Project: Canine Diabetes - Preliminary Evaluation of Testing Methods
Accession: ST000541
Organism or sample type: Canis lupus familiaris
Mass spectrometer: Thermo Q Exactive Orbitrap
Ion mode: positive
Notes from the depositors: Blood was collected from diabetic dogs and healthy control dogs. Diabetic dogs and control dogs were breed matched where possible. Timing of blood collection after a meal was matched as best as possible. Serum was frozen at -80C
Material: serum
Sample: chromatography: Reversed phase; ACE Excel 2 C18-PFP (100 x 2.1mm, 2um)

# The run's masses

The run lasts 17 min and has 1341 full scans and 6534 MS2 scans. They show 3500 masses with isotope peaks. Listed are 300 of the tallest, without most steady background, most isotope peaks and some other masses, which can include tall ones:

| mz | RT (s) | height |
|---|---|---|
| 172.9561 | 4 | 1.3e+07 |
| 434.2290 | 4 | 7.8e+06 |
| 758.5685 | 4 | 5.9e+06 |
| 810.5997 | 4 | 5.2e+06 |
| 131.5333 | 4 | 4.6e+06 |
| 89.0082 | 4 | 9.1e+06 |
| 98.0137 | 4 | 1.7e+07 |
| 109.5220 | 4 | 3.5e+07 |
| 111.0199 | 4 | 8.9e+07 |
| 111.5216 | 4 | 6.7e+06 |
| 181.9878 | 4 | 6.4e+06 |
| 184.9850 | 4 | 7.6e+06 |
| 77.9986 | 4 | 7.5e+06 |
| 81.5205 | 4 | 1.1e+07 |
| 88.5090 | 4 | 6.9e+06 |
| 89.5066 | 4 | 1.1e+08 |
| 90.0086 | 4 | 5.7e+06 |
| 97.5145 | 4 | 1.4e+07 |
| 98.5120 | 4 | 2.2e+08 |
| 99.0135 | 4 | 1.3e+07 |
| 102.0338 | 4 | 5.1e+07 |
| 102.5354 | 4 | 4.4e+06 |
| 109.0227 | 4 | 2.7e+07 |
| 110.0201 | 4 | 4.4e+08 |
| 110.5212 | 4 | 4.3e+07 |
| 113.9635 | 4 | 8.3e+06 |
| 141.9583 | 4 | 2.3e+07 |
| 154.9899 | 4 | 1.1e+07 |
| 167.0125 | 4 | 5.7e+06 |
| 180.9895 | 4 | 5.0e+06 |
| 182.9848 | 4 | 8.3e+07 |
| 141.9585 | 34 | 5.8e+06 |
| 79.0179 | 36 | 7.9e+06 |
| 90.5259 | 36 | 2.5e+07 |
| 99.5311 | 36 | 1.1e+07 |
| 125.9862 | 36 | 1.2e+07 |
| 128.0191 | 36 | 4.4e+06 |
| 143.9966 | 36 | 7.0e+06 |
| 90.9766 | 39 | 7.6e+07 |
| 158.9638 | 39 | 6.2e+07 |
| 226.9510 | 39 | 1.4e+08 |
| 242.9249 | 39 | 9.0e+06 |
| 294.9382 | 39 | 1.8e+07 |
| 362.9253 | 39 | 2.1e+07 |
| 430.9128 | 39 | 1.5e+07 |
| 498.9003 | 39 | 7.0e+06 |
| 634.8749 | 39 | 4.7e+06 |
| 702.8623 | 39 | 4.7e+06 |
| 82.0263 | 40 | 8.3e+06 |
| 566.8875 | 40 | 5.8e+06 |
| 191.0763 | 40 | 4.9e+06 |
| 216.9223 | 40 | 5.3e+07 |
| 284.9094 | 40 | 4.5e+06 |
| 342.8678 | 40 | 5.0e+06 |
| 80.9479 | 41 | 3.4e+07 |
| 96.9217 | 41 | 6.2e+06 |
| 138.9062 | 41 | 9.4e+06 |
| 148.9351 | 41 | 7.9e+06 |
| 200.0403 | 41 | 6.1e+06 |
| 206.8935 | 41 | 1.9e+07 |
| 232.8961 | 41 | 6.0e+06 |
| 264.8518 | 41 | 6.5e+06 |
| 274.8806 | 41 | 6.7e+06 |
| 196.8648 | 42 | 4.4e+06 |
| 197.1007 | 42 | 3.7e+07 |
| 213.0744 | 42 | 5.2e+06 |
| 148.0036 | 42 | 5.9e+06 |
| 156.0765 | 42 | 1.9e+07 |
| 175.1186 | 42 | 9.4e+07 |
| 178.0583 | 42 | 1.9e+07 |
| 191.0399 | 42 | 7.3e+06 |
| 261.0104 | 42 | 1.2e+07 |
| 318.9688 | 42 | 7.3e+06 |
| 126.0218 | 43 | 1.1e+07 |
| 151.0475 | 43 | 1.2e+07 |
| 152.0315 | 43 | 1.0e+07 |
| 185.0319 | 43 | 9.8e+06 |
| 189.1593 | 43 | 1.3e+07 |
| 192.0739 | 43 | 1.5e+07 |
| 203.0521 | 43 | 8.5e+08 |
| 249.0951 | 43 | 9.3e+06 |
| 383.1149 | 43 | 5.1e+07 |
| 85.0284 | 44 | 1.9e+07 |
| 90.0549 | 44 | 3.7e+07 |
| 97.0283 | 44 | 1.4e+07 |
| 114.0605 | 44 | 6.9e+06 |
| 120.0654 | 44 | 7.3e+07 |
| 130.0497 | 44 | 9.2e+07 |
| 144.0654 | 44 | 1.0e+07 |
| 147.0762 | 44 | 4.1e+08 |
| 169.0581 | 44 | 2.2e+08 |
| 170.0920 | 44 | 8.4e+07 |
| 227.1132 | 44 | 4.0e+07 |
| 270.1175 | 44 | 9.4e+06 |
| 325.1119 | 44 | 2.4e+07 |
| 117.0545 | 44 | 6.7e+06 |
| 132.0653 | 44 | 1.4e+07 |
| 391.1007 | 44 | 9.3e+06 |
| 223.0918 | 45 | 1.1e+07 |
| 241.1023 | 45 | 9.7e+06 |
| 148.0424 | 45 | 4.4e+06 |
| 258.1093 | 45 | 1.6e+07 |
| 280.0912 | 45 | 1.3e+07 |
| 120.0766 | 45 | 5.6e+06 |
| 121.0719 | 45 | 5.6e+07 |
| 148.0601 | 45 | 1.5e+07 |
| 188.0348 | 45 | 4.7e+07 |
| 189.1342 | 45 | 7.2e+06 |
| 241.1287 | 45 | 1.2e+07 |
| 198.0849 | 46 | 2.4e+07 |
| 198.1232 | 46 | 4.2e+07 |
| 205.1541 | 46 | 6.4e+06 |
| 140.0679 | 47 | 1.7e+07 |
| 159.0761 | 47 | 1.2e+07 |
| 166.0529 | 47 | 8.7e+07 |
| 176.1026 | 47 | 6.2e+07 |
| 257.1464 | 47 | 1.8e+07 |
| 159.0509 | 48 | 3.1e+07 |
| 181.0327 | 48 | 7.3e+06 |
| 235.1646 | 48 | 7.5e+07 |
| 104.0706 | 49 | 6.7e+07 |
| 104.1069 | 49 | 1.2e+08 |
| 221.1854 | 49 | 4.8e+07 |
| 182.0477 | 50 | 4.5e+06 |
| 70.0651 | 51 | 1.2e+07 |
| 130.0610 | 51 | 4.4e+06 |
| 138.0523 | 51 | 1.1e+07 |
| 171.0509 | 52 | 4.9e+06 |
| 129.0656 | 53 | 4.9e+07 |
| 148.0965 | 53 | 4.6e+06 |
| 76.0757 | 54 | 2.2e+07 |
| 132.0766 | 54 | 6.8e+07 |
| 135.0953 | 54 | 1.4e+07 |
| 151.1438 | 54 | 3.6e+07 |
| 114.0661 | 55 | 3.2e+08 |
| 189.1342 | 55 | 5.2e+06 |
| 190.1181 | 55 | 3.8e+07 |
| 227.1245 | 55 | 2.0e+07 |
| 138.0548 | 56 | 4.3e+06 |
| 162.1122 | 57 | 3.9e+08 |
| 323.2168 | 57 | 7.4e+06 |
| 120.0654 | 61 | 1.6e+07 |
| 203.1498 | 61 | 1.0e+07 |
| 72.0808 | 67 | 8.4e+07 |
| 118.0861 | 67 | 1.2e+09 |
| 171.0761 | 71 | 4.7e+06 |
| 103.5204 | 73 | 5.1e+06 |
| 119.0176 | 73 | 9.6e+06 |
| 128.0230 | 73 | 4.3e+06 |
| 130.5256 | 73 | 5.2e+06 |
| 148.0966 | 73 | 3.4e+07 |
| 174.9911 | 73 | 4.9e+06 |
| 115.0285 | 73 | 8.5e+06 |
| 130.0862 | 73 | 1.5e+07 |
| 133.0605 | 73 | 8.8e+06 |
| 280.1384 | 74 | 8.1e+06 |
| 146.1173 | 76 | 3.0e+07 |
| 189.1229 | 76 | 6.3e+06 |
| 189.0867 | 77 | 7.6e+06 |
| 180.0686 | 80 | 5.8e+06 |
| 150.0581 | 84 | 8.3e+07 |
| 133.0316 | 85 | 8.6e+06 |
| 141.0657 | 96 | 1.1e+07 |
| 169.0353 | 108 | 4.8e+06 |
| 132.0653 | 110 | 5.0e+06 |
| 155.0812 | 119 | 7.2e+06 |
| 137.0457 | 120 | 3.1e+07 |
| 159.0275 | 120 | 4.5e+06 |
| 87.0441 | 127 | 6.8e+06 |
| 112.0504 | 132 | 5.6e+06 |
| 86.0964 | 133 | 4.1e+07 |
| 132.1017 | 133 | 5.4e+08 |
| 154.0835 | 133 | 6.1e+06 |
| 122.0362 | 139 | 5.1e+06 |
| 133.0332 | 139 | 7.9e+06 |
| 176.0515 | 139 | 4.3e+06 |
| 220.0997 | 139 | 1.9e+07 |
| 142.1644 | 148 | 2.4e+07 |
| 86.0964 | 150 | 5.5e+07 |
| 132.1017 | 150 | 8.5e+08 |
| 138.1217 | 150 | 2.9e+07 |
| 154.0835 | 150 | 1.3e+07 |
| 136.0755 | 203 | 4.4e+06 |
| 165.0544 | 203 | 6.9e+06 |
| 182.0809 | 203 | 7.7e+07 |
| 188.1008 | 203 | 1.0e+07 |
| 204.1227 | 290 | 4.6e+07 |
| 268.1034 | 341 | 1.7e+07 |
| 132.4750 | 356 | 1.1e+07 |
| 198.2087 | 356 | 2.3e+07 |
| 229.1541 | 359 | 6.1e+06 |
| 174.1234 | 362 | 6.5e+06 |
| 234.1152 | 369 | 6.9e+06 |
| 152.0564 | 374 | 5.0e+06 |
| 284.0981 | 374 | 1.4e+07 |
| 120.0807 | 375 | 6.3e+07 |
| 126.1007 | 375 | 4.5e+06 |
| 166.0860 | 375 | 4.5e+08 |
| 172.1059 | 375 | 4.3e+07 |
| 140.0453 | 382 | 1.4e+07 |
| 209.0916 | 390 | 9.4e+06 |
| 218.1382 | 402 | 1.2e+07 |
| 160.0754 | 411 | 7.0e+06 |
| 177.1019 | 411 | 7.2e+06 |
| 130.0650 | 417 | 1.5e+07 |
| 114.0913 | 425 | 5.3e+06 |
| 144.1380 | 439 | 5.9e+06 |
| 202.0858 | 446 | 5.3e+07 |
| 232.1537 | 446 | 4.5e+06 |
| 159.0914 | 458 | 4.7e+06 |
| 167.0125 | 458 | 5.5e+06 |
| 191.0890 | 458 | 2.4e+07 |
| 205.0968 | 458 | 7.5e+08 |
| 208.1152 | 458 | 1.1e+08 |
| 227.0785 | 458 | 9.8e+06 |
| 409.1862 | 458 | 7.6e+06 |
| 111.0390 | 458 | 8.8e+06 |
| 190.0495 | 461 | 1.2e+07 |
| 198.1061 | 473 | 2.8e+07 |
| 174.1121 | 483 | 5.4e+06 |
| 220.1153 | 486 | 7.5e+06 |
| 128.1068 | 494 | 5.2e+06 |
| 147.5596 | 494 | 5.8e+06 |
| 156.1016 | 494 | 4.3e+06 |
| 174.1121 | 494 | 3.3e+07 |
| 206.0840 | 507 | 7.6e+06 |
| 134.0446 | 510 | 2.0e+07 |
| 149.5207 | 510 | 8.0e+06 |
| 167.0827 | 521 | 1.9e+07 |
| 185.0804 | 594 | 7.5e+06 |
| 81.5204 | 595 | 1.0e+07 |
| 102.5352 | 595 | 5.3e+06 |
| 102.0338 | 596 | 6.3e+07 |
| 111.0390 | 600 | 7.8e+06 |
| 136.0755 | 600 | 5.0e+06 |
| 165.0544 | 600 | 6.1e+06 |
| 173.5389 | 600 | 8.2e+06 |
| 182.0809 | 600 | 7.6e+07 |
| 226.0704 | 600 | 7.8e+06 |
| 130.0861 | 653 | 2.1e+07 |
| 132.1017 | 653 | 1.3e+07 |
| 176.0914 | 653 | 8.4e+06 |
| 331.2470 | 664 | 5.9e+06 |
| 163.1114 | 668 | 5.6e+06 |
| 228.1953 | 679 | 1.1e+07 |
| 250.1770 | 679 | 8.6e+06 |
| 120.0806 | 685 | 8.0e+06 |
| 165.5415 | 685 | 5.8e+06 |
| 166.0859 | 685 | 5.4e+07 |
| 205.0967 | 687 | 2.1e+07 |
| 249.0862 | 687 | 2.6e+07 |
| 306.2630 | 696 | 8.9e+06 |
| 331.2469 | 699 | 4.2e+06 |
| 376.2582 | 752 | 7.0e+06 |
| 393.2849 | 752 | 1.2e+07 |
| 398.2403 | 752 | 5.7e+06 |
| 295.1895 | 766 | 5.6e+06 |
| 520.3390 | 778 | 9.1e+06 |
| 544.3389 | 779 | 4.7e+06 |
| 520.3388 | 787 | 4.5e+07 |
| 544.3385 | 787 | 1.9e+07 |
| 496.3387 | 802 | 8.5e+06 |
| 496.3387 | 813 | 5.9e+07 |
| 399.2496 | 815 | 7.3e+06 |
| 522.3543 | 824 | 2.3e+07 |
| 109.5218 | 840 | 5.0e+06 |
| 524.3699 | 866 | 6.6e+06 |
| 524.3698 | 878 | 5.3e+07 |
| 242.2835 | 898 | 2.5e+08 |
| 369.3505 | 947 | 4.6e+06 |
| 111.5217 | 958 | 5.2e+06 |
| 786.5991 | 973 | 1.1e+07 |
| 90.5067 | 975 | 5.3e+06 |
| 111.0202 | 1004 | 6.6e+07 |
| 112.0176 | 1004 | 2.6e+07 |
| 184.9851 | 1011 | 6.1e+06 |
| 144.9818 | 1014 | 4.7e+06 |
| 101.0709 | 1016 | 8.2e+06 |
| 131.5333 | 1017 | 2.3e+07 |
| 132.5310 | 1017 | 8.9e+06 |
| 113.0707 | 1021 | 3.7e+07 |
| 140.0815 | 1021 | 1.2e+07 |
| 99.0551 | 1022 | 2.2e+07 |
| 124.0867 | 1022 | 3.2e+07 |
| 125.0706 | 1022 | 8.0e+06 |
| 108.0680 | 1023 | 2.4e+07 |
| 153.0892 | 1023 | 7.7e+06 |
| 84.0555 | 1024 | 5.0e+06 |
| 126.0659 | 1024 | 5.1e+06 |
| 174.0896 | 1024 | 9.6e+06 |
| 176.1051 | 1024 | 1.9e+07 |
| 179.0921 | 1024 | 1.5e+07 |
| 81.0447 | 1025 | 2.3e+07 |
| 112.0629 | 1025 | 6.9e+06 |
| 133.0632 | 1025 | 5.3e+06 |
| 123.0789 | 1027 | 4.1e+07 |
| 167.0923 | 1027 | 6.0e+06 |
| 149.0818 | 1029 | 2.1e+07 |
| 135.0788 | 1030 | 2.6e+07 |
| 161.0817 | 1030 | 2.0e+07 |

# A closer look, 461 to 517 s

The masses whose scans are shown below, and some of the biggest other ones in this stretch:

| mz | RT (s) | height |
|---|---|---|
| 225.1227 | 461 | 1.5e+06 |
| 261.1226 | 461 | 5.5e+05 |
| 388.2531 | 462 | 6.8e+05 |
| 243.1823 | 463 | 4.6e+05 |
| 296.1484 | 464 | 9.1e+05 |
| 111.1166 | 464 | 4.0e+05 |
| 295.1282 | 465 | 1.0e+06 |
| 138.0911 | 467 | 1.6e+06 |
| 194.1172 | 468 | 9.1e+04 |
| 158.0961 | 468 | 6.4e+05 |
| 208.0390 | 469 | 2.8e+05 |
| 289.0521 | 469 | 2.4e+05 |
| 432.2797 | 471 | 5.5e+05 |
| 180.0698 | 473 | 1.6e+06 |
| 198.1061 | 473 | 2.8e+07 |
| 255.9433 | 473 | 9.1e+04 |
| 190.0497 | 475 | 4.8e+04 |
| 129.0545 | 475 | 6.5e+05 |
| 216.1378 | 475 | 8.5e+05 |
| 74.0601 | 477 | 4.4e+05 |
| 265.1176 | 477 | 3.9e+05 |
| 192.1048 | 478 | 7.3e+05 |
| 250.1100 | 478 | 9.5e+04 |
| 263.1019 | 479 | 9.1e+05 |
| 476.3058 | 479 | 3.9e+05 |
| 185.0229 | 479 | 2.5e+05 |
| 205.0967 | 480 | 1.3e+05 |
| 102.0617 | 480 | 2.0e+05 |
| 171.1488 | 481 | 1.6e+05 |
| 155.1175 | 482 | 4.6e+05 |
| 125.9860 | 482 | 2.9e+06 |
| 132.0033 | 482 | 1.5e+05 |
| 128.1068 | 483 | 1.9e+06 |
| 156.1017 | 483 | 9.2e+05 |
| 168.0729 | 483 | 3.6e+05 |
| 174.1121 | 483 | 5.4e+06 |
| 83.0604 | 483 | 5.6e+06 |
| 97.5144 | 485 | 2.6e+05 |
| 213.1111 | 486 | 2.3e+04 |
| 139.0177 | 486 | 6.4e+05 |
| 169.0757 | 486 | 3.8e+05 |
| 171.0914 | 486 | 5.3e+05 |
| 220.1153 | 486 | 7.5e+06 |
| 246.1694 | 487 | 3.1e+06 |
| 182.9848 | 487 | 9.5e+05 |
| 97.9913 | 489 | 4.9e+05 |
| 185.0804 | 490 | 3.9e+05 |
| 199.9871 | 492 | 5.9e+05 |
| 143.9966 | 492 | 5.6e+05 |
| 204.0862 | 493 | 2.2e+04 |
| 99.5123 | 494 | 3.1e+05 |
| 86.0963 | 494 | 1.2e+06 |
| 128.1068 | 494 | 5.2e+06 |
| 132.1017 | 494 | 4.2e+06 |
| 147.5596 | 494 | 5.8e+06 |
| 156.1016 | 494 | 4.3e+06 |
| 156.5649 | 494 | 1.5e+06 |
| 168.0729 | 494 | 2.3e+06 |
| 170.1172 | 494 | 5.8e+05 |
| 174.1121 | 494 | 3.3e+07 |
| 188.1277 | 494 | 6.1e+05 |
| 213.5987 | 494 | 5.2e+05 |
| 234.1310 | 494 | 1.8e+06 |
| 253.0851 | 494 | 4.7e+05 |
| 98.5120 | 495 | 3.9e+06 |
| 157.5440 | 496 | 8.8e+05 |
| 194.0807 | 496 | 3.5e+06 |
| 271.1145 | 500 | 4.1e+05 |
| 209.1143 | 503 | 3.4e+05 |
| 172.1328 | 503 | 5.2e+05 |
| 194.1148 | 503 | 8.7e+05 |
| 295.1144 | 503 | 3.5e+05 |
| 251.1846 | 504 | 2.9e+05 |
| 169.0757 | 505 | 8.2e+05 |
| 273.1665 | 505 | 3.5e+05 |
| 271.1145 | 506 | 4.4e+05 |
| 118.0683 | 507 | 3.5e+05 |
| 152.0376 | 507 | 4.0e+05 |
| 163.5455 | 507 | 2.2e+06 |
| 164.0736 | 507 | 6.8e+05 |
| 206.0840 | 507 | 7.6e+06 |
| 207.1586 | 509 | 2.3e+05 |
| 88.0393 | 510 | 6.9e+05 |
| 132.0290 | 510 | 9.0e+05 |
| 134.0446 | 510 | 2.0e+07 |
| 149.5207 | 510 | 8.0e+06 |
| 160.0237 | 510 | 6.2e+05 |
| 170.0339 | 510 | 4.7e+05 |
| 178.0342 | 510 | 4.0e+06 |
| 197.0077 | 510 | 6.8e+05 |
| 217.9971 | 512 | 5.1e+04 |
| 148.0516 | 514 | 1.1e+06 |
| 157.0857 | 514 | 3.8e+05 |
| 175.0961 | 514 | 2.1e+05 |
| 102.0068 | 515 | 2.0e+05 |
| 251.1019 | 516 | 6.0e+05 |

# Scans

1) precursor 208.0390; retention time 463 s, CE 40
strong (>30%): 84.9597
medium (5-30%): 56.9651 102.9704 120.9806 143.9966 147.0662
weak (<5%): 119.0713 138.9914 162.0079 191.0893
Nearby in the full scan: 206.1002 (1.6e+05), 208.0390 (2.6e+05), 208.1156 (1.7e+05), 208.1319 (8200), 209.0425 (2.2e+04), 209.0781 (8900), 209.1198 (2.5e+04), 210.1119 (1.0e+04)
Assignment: Likely inorganic or metal-containing ion. (p = 0.80)

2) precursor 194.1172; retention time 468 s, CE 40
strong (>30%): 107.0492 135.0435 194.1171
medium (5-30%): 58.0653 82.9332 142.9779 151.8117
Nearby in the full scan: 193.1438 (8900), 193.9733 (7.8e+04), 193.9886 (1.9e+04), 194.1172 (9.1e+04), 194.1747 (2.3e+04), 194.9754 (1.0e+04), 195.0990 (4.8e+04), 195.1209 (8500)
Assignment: Tentatively (4-carboxyphenyl)methyl-trimethylazanium, C[N+](C)(C)Cc1ccc(C(=O)O)cc1 (C11H16NO2, [M]+). (p = 0.55) The spectrum may be mixed.
Annotated peaks: m/z 194.1171 precursor; m/z 135.0435 C8H7O2+; m/z 107.0492 C7H7O+; m/z 58.0653 C3H8N+
Candidates for C11H16NO2 [M]+, with the chance of each: (4-carboxyphenyl)methyl-trimethylazanium, C[N+](C)(C)Cc1ccc(C(=O)O)cc1 (0.55); (3-carboxyphenyl)methyl-trimethylazanium, C[N+](C)(C)Cc1cccc(C(=O)O)c1 (0.06); other (0.39)

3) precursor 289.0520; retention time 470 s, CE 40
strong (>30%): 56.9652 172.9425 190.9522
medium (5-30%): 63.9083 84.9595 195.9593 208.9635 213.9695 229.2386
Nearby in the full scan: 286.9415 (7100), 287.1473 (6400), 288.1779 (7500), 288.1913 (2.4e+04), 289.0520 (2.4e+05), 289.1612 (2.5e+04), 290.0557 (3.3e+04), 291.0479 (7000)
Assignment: Likely inorganic or metal-containing ion. (p = 0.65)

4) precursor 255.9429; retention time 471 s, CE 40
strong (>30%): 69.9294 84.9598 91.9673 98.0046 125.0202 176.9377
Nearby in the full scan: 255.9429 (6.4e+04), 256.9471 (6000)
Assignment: Likely inorganic or metal-containing ion. (p = 0.65)

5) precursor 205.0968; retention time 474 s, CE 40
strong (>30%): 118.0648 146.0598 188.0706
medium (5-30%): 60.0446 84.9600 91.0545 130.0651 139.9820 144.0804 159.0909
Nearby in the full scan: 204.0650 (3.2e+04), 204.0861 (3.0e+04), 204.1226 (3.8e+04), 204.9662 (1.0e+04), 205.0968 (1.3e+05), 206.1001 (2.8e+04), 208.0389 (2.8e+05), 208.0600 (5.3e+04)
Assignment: Tentative: Tryptophan (C11H12N2O2, [M+H]+), c12ccccc1c(CC(N)C(=O)O)c[nH]2, or a close isomer. Could also be O=C(O)CNCc1c[nH]c2ccccc12.
Annotated peaks: m/z 188.0706 C11H10NO2+; m/z 159.0909 C10H11N2+; m/z 146.0598 C9H8NO+; m/z 144.0804 C10H10N+; m/z 130.0651 C9H8N+; m/z 118.0648 C8H8N+; m/z 91.0545 C7H7+

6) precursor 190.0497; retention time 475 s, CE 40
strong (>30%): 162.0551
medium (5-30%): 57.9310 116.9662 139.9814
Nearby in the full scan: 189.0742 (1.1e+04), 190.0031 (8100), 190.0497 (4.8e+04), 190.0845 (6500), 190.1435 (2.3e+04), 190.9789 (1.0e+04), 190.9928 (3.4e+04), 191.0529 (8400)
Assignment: Ion C10H8NO3+, likely [M+H]+ of C10H7NO3; structure open. (p = 0.73).
Annotated peaks: m/z 162.0551 C9H8NO2+
Candidates for C10H7NO3 [M+H]+, with the chance of each: Kynurenic acid, O=C(O)c1cc(=O)c2ccccc2[nH]1 (0.28); 8-hydroxy-2-quinolinecarboxylic acid, O=C(O)c1ccc2cccc(O)c2n1 (0.08); other (0.64)

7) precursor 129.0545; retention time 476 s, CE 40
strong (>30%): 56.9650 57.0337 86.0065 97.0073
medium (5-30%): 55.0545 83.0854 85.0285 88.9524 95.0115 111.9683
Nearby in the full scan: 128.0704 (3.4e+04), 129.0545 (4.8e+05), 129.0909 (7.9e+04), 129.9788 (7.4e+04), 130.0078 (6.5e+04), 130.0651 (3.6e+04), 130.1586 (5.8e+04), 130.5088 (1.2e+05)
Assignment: Tentative composition C6H9O3+. Much of the strong signal is not assigned to this ion.

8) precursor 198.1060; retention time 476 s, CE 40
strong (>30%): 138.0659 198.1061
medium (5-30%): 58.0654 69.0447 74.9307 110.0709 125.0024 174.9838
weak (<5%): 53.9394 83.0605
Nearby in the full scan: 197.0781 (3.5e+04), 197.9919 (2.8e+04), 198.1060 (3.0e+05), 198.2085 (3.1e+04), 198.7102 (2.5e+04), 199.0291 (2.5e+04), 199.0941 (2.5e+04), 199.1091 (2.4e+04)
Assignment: No formula scored well. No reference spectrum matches.

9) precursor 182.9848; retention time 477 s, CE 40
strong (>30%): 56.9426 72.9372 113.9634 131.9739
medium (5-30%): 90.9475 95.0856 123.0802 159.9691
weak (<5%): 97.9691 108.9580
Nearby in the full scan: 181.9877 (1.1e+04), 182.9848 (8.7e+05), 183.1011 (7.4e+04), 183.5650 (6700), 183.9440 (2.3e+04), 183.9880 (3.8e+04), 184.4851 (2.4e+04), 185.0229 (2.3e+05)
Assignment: Likely inorganic or metal-containing ion. A better scan would help confirm this. (p = 0.78)

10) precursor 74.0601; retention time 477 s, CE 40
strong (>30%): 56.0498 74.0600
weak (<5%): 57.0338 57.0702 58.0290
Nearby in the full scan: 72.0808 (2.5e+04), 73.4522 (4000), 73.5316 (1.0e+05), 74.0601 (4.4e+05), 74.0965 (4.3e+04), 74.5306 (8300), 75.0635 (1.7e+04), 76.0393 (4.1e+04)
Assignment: Tentatively Aminoacetone, CC(=O)CN (C3H7NO, [M+H]+). (p = 0.52).
Annotated peaks: m/z 74.0600 precursor; m/z 57.0338 C3H5O+; m/z 56.0498 C3H6N+
Candidates for C3H7NO [M+H]+, with the chance of each: Aminoacetone, CC(=O)CN (0.52); other (0.48)

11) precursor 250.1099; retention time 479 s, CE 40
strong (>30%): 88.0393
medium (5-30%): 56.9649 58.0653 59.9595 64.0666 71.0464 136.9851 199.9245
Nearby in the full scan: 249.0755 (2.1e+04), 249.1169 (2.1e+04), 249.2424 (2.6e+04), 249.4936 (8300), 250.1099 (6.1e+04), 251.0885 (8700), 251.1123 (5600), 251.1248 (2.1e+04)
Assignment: No formula scored well. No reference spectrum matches.

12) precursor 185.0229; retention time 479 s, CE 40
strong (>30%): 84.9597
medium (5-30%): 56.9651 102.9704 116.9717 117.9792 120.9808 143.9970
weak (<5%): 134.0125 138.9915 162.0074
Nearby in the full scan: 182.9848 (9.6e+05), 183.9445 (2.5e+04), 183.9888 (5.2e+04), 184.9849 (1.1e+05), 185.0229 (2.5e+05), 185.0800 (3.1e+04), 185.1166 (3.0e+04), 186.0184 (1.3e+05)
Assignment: Reads as calcium adduct ion (CaC5H9N2O3+). (p = 0.93)

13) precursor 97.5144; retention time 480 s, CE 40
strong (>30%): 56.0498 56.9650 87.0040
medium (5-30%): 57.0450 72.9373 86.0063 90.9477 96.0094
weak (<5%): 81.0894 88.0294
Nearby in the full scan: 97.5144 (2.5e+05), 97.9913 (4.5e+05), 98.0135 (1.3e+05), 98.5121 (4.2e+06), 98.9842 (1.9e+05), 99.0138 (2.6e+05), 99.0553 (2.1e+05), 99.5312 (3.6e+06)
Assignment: No formula scored well. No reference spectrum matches. The spectrum may be mixed.

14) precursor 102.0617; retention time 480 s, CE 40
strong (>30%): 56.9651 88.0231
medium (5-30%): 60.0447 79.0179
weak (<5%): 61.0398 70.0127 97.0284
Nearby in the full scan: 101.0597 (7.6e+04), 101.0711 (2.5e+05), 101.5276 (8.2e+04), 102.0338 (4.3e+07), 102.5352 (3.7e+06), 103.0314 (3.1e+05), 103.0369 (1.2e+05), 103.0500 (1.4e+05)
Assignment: No formula scored well. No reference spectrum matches. The spectrum may be mixed.

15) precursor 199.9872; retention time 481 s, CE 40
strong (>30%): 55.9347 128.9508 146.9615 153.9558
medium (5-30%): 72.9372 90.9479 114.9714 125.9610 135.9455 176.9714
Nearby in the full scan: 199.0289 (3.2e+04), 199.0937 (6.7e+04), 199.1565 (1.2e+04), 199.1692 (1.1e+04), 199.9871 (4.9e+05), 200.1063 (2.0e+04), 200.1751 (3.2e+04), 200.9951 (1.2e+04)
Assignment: Likely inorganic or metal-containing ion. (p = 0.80)

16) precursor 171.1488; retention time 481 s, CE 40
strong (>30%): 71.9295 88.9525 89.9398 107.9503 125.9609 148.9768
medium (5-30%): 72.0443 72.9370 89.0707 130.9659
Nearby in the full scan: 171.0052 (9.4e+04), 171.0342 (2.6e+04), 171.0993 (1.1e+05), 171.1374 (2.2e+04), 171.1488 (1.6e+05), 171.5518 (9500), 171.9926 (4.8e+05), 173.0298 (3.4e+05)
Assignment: Tentative composition C9H19N2O+. Much of the strong signal is not assigned to this ion. The spectrum may be mixed.

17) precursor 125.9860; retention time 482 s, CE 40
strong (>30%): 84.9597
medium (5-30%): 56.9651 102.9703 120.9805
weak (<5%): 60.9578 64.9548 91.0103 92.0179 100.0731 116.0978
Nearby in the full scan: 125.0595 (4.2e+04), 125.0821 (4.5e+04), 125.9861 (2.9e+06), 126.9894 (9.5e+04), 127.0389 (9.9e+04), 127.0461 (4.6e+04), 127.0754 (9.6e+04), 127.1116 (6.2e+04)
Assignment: Reads as calcium adduct ion (CaC3H4NO2+). (p = 0.65)

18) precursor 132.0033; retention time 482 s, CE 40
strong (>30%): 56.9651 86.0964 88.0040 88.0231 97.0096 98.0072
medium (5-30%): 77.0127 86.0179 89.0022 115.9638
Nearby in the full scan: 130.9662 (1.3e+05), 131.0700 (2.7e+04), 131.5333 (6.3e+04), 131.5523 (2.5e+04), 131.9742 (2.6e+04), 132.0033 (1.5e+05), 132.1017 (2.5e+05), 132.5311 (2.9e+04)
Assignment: No formula scored well. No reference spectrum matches. The spectrum may be mixed.

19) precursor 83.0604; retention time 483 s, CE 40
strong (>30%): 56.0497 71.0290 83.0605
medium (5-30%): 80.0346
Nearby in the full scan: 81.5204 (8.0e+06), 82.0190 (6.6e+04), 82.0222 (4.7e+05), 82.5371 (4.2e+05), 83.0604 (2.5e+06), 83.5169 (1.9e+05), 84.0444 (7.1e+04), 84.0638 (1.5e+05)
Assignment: Tentative composition C4H7N2+.

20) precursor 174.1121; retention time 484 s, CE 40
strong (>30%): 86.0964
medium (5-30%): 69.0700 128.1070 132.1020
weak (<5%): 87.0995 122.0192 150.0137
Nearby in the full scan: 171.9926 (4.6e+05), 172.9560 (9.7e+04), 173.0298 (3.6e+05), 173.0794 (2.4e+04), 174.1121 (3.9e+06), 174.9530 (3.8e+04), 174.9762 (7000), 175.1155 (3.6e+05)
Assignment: Ion C8H16NO3+, likely [M+H]+ of C8H15NO3; structure open. (p = 0.99).
Annotated peaks: m/z 132.1020 C6H14NO2+; m/z 128.1070 C7H14NO+; m/z 86.0964 C5H12N+; m/z 69.0700 C5H9+
Candidates for C8H15NO3 [M+H]+, with the chance of each: N-acetyl-l-leucine, CC(=O)NC(CC(C)C)C(=O)O (0.19); N-Acetyl-allo-isoleucine, CCC(C)C(NC(C)=O)C(=O)O (0.12); N-acetyl-d-norleucine, CCCCC(NC(C)=O)C(=O)O (0.10); other (0.59)

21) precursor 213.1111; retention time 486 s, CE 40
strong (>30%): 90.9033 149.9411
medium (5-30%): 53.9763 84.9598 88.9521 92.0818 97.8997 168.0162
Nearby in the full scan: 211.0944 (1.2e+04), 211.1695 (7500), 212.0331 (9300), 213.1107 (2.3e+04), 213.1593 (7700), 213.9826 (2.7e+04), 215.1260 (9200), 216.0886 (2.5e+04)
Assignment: Likely inorganic or metal-containing ion. (p = 0.80)

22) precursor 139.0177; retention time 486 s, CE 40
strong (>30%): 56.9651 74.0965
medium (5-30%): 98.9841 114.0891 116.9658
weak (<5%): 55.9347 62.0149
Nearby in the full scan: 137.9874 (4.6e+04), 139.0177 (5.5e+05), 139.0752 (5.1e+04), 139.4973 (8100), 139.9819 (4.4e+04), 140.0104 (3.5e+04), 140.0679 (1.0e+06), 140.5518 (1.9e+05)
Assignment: Likely inorganic or metal-containing ion. (p = 0.80)

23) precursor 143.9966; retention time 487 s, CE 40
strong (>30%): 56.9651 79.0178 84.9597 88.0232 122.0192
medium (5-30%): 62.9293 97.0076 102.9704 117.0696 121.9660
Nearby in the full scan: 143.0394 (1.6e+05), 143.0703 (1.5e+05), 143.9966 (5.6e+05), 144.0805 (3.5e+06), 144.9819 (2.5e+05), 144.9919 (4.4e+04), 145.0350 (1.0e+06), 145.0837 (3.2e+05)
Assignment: No formula scored well. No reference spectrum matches. The spectrum may be mixed.

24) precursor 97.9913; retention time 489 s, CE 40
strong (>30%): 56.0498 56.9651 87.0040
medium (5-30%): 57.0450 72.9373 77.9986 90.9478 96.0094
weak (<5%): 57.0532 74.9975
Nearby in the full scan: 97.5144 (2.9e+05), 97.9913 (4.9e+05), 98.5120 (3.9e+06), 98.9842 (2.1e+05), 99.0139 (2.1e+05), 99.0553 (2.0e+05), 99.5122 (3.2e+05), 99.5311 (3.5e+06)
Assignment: No formula scored well. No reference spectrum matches. The spectrum may be mixed.

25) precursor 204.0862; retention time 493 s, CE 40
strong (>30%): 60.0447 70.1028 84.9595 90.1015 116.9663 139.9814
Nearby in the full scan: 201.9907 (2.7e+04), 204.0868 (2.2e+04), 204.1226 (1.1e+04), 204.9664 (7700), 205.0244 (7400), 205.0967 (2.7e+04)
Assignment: Tentative composition C8H14NO5+. Much of the strong signal is not assigned to this ion.

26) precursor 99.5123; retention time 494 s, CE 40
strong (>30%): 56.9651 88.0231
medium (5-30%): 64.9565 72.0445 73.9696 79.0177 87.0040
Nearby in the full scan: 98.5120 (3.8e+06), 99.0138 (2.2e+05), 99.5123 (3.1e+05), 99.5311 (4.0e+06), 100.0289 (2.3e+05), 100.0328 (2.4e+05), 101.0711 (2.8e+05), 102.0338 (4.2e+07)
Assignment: No formula scored well. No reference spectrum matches. The spectrum may be mixed.

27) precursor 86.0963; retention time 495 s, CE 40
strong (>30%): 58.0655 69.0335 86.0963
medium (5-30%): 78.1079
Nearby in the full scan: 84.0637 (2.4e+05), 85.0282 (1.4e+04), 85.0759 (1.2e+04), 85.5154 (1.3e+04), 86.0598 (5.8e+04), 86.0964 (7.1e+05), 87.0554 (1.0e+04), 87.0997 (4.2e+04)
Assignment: Tentative composition C5H12N+.

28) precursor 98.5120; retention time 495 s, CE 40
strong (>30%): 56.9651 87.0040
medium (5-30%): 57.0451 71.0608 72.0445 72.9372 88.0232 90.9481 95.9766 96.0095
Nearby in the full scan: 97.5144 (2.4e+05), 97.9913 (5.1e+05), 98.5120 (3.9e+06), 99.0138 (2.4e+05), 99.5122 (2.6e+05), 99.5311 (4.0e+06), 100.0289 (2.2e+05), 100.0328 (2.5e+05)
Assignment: No formula scored well. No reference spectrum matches.

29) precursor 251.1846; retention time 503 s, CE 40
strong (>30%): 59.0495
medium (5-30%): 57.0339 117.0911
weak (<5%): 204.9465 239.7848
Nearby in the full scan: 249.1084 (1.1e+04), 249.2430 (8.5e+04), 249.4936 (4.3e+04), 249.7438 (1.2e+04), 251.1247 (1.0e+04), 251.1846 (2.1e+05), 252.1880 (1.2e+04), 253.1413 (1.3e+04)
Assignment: Tentatively Tetrapropylene glycol, CC(O)COC(C)COC(C)COC(C)CO (C12H26O5, [M+H]+). (p = 0.52). Likely class: Organooxygen compounds.
Annotated peaks: m/z 117.0911 C6H13O2+; m/z 59.0495 C3H7O+; m/z 57.0339 C3H5O+
Candidates for C12H26O5 [M+H]+, with the chance of each: Tetrapropylene glycol, CC(O)COC(C)COC(C)COC(C)CO (0.52); CC(O)COC(C)COCC(C)OCC(C)O (0.06); 1-[2-[2-(2-hydroxypropoxy)propoxy]propoxy]propan-2-ol, CC(O)COCC(C)OCC(C)OCC(C)O (0.05); CC(O)COCC(C)OC(C)COCC(C)O (0.05); 3-[3-[3-(3-hydroxypropoxy)propoxy]propoxy]propan-1-ol, OCCCOCCCOCCCOCCCO (0.05); other (0.27)

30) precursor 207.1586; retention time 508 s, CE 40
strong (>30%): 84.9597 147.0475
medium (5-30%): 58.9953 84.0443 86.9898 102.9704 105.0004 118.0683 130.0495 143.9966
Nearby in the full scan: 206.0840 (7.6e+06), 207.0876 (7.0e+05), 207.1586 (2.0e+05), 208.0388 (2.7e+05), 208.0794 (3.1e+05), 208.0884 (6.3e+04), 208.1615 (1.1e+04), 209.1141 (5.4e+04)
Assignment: Tentative composition C10H23O4+. This spectrum alone may not be enough to confirm it. Much of the strong signal is not assigned to this ion. The spectrum may be mixed.

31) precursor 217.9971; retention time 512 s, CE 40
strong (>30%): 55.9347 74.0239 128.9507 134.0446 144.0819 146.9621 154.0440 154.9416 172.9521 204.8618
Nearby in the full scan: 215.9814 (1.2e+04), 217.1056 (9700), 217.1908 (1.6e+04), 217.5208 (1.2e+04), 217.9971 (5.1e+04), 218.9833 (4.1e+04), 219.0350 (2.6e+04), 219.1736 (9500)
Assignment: Likely inorganic or metal-containing ion. (p = 0.65)

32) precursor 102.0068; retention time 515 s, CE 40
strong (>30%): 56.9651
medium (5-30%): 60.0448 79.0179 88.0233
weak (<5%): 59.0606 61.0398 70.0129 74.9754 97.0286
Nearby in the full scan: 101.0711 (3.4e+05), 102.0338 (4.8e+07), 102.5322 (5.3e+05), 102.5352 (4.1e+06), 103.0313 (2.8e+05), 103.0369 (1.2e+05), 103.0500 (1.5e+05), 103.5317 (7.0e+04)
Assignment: No formula scored well. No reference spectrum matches. The spectrum may be mixed.

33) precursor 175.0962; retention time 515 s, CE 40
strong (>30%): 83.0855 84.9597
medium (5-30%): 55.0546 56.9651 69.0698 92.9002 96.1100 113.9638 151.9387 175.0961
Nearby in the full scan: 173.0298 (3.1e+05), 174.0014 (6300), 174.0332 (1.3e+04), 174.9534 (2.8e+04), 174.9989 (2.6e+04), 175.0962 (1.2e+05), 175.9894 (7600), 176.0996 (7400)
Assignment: Ion C8H15O4+, likely [M+H]+ of C8H14O4; structure open. (p = 0.70).
Annotated peaks: m/z 175.0961 precursor; m/z 83.0855 C6H11+; m/z 69.0698 C5H9+; m/z 55.0546 C4H7+
Candidates for C8H14O4 [M+H]+, with the chance of each: Suberic acid, O=C(O)CCCCCCC(=O)O (0.30); other (0.70)

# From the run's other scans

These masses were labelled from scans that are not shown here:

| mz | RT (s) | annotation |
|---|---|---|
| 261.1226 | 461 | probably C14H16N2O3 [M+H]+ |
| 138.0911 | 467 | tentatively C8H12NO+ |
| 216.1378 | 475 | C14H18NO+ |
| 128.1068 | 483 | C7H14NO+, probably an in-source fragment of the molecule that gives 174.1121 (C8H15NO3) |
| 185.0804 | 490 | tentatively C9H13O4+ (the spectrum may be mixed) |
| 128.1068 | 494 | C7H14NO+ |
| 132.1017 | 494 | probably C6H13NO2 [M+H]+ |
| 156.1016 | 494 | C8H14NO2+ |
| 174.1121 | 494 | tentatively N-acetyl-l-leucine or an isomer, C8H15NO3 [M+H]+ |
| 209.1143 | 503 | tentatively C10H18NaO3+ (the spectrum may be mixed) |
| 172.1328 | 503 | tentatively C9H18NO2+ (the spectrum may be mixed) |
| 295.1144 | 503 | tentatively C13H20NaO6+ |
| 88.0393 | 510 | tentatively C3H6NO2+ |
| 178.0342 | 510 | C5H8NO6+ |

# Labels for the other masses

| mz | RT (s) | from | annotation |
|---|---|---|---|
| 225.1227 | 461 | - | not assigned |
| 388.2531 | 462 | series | probably an ethoxylated polymer, in a series 44.026 Da apart in neutral mass |
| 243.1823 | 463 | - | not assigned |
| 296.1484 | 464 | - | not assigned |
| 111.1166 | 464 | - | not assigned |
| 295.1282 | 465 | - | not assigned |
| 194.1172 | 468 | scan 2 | tentatively (4-carboxyphenyl)methyl-trimethylazanium, C11H16NO2 [M]+ (the spectrum may be mixed), usually a lab contaminant |
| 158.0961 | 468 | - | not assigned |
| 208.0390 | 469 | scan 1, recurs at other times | probably an inorganic or metal-containing ion (perhaps background, or a peak's tail) |
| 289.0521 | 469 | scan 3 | probably an inorganic or metal-containing ion |
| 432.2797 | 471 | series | probably an ethoxylated polymer, in a series 44.026 Da apart in neutral mass |
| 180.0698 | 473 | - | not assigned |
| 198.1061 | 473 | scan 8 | not assigned |
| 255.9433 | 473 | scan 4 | probably an inorganic or metal-containing ion |
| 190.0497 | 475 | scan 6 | probably C10H7NO3 [M+H]+ |
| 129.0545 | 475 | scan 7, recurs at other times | tentatively C6H9O3+ (the spectrum may be mixed) (perhaps background, or a peak's tail) |
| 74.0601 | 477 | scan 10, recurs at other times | tentatively Aminoacetone, C3H7NO [M+H]+ (perhaps background, or a peak's tail) |
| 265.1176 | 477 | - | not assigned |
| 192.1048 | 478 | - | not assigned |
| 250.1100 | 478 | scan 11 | not assigned |
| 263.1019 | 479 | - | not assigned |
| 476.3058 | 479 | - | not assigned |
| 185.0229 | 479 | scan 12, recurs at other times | probably a calcium adduct ion (perhaps background, or a peak's tail) |
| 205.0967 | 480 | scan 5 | tentatively Tryptophan or an isomer, C11H12N2O2 [M+H]+ |
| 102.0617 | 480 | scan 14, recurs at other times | not assigned (perhaps background, or a peak's tail) |
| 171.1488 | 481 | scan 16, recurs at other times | tentatively C9H19N2O+ (the spectrum may be mixed) (perhaps background, or a peak's tail) |
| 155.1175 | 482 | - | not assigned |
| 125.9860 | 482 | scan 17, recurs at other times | probably a calcium adduct ion (perhaps background, or a peak's tail) |
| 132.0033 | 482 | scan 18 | not assigned |
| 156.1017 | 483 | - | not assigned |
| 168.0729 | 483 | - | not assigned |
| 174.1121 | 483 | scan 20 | probably C8H15NO3 [M+H]+ |
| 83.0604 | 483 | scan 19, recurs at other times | tentatively C4H7N2+ (perhaps background, or a peak's tail) |
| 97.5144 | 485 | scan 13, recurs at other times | not assigned (perhaps background, or a peak's tail) |
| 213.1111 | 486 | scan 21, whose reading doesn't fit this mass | not assigned |
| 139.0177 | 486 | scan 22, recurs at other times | probably an inorganic or metal-containing ion (perhaps background, or a peak's tail) |
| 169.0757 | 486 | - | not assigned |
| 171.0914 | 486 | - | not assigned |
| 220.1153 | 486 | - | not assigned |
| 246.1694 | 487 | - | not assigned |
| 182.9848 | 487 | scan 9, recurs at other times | probably an inorganic or metal-containing ion (perhaps background, or a peak's tail) |
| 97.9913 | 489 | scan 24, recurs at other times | not assigned (perhaps background, or a peak's tail) |
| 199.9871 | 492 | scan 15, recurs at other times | probably an inorganic or metal-containing ion (perhaps background, or a peak's tail) |
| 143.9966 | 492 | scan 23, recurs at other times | not assigned (perhaps background, or a peak's tail) |
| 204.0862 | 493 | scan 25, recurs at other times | tentatively C8H14NO5+ (the spectrum may be mixed) (perhaps background, or a peak's tail) |
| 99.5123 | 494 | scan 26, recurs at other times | not assigned (perhaps background, or a peak's tail) |
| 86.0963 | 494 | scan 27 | tentatively C5H12N+ |
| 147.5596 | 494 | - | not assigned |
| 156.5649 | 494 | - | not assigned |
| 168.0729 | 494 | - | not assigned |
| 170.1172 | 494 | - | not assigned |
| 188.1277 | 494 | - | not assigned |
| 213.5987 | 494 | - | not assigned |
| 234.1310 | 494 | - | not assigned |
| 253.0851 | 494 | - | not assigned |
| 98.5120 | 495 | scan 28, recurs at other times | not assigned (perhaps background, or a peak's tail) |
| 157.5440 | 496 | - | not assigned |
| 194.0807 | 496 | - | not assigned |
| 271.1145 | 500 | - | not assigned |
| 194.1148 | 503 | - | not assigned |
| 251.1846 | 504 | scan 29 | tentatively Tetrapropylene glycol, C12H26O5 [M+H]+, usually a lab contaminant |
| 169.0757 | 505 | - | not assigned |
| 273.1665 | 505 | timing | probably [M+Na]+ of the molecule that gives 251.1846 (tentatively Tetrapropylene glycol), usually a lab contaminant |
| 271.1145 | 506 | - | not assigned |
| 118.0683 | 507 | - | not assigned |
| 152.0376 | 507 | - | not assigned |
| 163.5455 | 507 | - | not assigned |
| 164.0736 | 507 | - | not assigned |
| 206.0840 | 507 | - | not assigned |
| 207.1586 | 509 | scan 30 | tentatively C10H23O4+ (the spectrum may be mixed) |
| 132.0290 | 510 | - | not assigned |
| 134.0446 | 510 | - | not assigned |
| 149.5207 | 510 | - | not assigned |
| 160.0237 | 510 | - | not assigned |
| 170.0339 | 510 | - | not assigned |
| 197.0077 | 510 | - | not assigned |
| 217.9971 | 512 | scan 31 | probably an inorganic or metal-containing ion |
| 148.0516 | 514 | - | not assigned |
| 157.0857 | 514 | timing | probably [M+H-H2O]+ of the molecule that gives 175.0961 (C8H14O4) |
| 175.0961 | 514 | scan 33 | probably C8H14O4 [M+H]+ |
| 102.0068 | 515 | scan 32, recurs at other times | not assigned (perhaps background, or a peak's tail) |
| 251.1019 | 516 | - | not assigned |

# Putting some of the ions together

- At 483 s, 2 masses probably come from one molecule, C8H15NO3: 174.1121 [M+H]+ and 128.1068 fragment.
- At 504 s, 2 masses probably come from one molecule, tentatively Tetrapropylene glycol (C12H26O5), usually a lab contaminant: 251.1846 [M+H]+ and 273.1665 [M+Na]+.
- At 514 s, 2 masses probably come from one molecule, C8H14O4: 175.0961 [M+H]+ and 157.0857 [M+H-H2O]+.